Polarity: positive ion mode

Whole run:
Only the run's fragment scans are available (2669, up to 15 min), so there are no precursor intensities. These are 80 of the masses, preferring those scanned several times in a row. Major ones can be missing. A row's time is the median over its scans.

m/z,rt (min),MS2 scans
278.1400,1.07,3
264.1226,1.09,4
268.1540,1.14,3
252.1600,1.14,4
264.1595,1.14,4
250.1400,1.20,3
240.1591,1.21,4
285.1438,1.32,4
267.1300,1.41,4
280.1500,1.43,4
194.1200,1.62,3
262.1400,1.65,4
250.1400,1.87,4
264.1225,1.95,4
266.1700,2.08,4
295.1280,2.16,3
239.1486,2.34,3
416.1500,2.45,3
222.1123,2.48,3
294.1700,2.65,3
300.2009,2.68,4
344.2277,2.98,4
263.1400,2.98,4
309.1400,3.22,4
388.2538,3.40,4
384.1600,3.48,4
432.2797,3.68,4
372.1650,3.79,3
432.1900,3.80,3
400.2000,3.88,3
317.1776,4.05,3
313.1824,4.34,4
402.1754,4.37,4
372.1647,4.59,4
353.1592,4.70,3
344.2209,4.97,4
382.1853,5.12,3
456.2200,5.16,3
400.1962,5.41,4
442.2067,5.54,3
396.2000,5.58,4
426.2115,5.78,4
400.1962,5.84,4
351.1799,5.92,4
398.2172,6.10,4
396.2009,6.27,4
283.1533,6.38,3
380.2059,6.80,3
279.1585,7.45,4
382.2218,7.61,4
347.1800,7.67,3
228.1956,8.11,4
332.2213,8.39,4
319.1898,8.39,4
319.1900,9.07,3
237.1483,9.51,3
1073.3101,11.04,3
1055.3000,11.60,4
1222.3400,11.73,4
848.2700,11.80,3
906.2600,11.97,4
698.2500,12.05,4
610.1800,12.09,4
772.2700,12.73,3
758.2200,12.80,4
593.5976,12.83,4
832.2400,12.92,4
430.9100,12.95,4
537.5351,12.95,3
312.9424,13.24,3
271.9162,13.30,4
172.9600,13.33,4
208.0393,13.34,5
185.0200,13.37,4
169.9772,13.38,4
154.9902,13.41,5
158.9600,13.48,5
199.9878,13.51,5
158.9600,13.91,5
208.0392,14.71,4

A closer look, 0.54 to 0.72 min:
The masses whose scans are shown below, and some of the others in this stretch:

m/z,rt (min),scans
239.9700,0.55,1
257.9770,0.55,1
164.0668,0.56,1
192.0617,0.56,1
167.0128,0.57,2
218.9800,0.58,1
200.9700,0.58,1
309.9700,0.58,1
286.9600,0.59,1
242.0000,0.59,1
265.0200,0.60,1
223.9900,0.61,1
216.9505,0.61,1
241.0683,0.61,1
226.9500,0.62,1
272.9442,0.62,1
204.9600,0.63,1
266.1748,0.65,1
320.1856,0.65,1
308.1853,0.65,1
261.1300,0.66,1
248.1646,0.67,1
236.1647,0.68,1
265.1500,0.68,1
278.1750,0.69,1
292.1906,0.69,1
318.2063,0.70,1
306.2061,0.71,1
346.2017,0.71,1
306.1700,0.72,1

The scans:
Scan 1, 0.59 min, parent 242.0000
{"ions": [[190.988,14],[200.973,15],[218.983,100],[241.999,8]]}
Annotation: Likely inorganic or metal-containing ion.

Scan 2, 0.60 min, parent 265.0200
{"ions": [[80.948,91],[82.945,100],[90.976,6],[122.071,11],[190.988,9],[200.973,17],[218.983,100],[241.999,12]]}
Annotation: Likely inorganic or metal-containing ion.

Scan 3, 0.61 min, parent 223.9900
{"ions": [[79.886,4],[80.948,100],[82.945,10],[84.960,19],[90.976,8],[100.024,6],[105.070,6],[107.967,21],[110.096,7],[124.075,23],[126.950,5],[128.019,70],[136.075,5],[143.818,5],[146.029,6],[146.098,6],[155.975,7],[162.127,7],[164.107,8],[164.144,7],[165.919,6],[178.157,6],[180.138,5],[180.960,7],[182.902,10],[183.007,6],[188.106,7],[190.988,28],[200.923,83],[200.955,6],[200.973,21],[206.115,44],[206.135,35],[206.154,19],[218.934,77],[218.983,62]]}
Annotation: Likely inorganic or metal-containing ion. This scan alone may not settle the call.

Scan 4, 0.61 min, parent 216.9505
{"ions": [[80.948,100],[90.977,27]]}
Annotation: Likely inorganic or metal-containing ion.

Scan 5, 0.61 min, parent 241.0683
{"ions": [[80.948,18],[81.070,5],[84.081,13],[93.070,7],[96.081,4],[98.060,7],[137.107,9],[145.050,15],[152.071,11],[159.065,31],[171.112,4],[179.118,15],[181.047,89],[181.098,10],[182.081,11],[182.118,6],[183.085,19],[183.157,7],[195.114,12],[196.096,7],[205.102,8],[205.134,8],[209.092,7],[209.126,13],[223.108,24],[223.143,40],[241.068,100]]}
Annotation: Mass differences fit C2H4O2 to 181.047. Fragments with one fitting formula: 98.060 C5H8NO+, 81.070 C6H9+.

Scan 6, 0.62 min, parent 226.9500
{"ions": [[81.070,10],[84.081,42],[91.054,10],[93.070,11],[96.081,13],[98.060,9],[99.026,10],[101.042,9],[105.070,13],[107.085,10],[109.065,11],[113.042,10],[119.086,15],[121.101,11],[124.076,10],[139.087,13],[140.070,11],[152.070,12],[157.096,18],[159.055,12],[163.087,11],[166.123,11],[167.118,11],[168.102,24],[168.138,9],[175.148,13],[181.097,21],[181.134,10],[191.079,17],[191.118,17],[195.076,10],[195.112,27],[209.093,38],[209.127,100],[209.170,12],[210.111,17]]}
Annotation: Unassigned.

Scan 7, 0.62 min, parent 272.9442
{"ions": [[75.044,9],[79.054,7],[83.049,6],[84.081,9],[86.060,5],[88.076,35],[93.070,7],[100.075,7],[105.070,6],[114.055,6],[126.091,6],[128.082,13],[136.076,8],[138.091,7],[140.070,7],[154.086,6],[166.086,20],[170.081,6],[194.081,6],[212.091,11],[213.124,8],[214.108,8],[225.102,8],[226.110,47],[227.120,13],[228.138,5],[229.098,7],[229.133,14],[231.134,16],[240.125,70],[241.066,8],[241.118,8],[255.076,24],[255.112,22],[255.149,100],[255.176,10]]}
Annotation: Likely inorganic or metal-containing ion. This scan alone may not settle the call.

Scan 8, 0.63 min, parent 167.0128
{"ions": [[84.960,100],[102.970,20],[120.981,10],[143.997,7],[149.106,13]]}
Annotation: Likely inorganic or metal-containing ion.

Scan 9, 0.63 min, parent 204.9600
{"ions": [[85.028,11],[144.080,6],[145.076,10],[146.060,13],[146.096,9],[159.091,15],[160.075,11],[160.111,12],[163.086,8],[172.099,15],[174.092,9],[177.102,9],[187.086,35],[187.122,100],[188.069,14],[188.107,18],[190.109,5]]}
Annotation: Likely inorganic or metal-containing ion. This scan alone may not settle the call.

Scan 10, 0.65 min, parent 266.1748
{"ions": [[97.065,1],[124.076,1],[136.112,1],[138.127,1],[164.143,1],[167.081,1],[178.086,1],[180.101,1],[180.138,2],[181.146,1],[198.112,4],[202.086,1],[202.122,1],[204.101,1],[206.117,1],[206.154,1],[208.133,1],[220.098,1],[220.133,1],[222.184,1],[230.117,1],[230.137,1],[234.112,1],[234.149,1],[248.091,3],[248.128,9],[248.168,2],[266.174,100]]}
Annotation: Ion formula C15H24NO3+; adduct and structure open. This scan alone may not settle the call.

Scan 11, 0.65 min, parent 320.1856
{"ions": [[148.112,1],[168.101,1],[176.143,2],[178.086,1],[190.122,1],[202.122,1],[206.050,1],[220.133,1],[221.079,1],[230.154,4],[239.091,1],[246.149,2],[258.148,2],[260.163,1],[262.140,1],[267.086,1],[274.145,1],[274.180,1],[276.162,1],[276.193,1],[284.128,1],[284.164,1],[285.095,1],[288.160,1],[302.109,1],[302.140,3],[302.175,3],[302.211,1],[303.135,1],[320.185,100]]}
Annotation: Best ion formula, uncertain: C18H26NO4+.
Peaks: m/z 148.112 C10H14N+; m/z 168.101 C9H14NO2+; m/z 176.143 C12H18N+; m/z 178.086 C10H12NO2+; m/z 190.122 C12H16NO+; m/z 202.122 C13H16NO+; m/z 220.133 C13H18NO2+; m/z 230.154 C15H20NO+; m/z 246.149 C15H20NO2+; m/z 258.148 C16H20NO2+; m/z 260.163 C16H22NO2+; m/z 274.180 C17H24NO2+; m/z 284.164 C18H22NO2+; m/z 288.160 C17H22NO3+; m/z 302.175 C18H24NO3+; m/z 320.185 precursor

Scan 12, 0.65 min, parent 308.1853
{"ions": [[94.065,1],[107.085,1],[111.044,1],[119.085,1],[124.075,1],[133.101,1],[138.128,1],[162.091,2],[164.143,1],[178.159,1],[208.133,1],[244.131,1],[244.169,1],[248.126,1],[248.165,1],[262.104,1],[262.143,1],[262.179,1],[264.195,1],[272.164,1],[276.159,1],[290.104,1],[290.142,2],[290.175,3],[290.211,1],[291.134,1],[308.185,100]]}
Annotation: Ion C17H26NO4+, likely [M+H]+ of C17H25NO4; structure open.
Peaks: m/z 94.065 C6H8N+; m/z 107.085 C8H11+; m/z 111.044 C6H7O2+; m/z 119.085 C9H11+; m/z 124.075 C7H10NO+; m/z 138.128 C9H16N+; m/z 162.091 C10H12NO+; m/z 164.143 C11H18N+; m/z 178.159 C12H20N+; m/z 208.133 C12H18NO2+; m/z 244.169 C16H22NO+; m/z 248.165 C15H22NO2+; m/z 262.143 C15H20NO3+; m/z 262.179 C16H24NO2+; m/z 264.195 C16H26NO2+; m/z 272.164 C17H22NO2+; m/z 276.159 C16H22NO3+; m/z 290.175 C17H24NO3+; m/z 308.185 precursor

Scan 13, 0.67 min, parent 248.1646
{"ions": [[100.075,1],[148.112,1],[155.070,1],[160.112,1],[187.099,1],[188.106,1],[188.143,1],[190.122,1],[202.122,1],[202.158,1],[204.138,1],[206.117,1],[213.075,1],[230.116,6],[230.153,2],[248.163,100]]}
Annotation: Ion C15H22NO2+, likely [M+H]+ of C15H21NO2; structure open.
Peaks: m/z 100.075 C5H10NO+; m/z 148.112 C10H14N+; m/z 160.112 C11H14N+; m/z 188.106 C12H14NO+; m/z 188.143 C13H18N+; m/z 190.122 C12H16NO+; m/z 202.122 C13H16NO+; m/z 202.158 C14H20N+; m/z 204.138 C13H18NO+; m/z 206.117 C12H16NO2+; m/z 230.153 C15H20NO+; m/z 248.163 precursor
Candidates for C15H21NO2 [M+H]+, with the chance of each: O=C1CC2=C(CCN3CCC4CCCCC243)CO1 (0.18); CC1CC2C(=O)C(O)=C3CCN4CCCC2C34C1 (0.11); CC1CC(=O)N2CCCC3=C(CC2)C(CC3=O)C1 (0.03); CC(C)C1C2OC(=O)C1C1CCC3C=NC2C31C (in silico) (0.03); something else (0.65)

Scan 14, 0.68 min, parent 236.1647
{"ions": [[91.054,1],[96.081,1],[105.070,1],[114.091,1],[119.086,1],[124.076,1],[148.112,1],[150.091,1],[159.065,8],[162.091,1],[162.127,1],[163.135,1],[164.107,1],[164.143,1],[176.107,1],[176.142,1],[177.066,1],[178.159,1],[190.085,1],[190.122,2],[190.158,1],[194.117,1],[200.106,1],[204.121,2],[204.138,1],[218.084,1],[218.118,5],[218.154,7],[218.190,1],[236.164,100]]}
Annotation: Best ion formula, uncertain: C14H22NO2+. This scan alone may not settle the call.

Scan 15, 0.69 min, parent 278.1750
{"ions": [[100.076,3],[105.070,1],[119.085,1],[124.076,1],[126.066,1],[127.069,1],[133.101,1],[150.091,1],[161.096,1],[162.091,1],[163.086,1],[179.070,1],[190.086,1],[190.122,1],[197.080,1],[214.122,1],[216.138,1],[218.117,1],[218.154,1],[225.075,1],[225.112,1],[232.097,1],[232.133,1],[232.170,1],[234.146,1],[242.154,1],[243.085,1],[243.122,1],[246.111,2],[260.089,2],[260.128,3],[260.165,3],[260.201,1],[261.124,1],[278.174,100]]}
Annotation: Best ion formula, uncertain: C16H24NO3+.
Peaks: m/z 100.076 C5H10NO+; m/z 105.070 C8H9+; m/z 119.085 C9H11+; m/z 124.076 C7H10NO+; m/z 150.091 C9H12NO+; m/z 161.096 C11H13O+; m/z 162.091 C10H12NO+; m/z 179.070 C10H11O3+; m/z 190.086 C11H12NO2+; m/z 190.122 C12H16NO+; m/z 214.122 C14H16NO+; m/z 216.138 C14H18NO+; m/z 218.117 C13H16NO2+; m/z 218.154 C14H20NO+; m/z 232.133 C14H18NO2+; m/z 232.170 C15H22NO+; m/z 242.154 C16H20NO+; m/z 260.165 C16H22NO2+; m/z 278.174 precursor

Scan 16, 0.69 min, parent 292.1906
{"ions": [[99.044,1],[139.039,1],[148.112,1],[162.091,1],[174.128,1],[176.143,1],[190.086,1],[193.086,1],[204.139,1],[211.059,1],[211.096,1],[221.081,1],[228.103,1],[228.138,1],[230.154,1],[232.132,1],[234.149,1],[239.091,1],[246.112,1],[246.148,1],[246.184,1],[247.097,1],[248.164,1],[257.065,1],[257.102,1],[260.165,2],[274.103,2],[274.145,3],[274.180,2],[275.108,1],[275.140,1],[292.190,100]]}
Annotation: Best ion formula, uncertain: C17H26NO3+.
Peaks: m/z 99.044 C5H7O2+; m/z 139.039 C7H7O3+; m/z 148.112 C10H14N+; m/z 162.091 C10H12NO+; m/z 174.128 C12H16N+; m/z 176.143 C12H18N+; m/z 190.086 C11H12NO2+; m/z 193.086 C11H13O3+; m/z 204.139 C13H18NO+; m/z 228.138 C15H18NO+; m/z 230.154 C15H20NO+; m/z 232.132 C14H18NO2+; m/z 234.149 C14H20NO2+; m/z 246.148 C15H20NO2+; m/z 246.184 C16H24NO+; m/z 248.164 C15H22NO2+; m/z 260.165 C16H22NO2+; m/z 274.180 C17H24NO2+; m/z 292.190 precursor
Candidates for C17H25NO3 [M+H]+, with the chance of each: Annopodine, COC(=O)C1=C2CC3CN4CCCC(C(O)C1)C24CC3C (0.07); Lyconnotine, COC(=O)C(C)CC12C3=CCC(O)C1CCCN2CC=C3 (0.04); something else (0.89)

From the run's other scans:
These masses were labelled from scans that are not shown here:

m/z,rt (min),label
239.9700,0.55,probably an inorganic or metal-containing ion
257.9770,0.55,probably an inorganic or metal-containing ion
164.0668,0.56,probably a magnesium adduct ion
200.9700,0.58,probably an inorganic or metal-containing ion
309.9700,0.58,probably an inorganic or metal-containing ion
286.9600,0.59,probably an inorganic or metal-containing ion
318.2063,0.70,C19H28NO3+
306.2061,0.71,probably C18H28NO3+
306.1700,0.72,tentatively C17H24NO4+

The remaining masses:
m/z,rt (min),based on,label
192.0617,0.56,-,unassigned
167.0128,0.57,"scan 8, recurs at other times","probably an inorganic or metal-containing ion (perhaps background, or a peak's tail)"
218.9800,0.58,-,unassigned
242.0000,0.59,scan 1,probably an inorganic or metal-containing ion
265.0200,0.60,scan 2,probably an inorganic or metal-containing ion
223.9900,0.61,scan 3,probably an inorganic or metal-containing ion
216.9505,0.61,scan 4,probably an inorganic or metal-containing ion
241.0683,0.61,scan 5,unassigned
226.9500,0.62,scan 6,unassigned
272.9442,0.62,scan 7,probably an inorganic or metal-containing ion
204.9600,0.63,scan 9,probably an inorganic or metal-containing ion
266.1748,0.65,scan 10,probably C15H24NO3+
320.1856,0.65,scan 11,tentatively C18H26NO4+
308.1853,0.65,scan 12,probably C17H25NO4 [M+H]+
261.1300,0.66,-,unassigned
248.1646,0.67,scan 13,probably C15H21NO2 [M+H]+
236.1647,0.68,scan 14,tentatively C14H22NO2+
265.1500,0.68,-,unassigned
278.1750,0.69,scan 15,tentatively C16H24NO3+
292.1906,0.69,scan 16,tentatively C17H26NO3+
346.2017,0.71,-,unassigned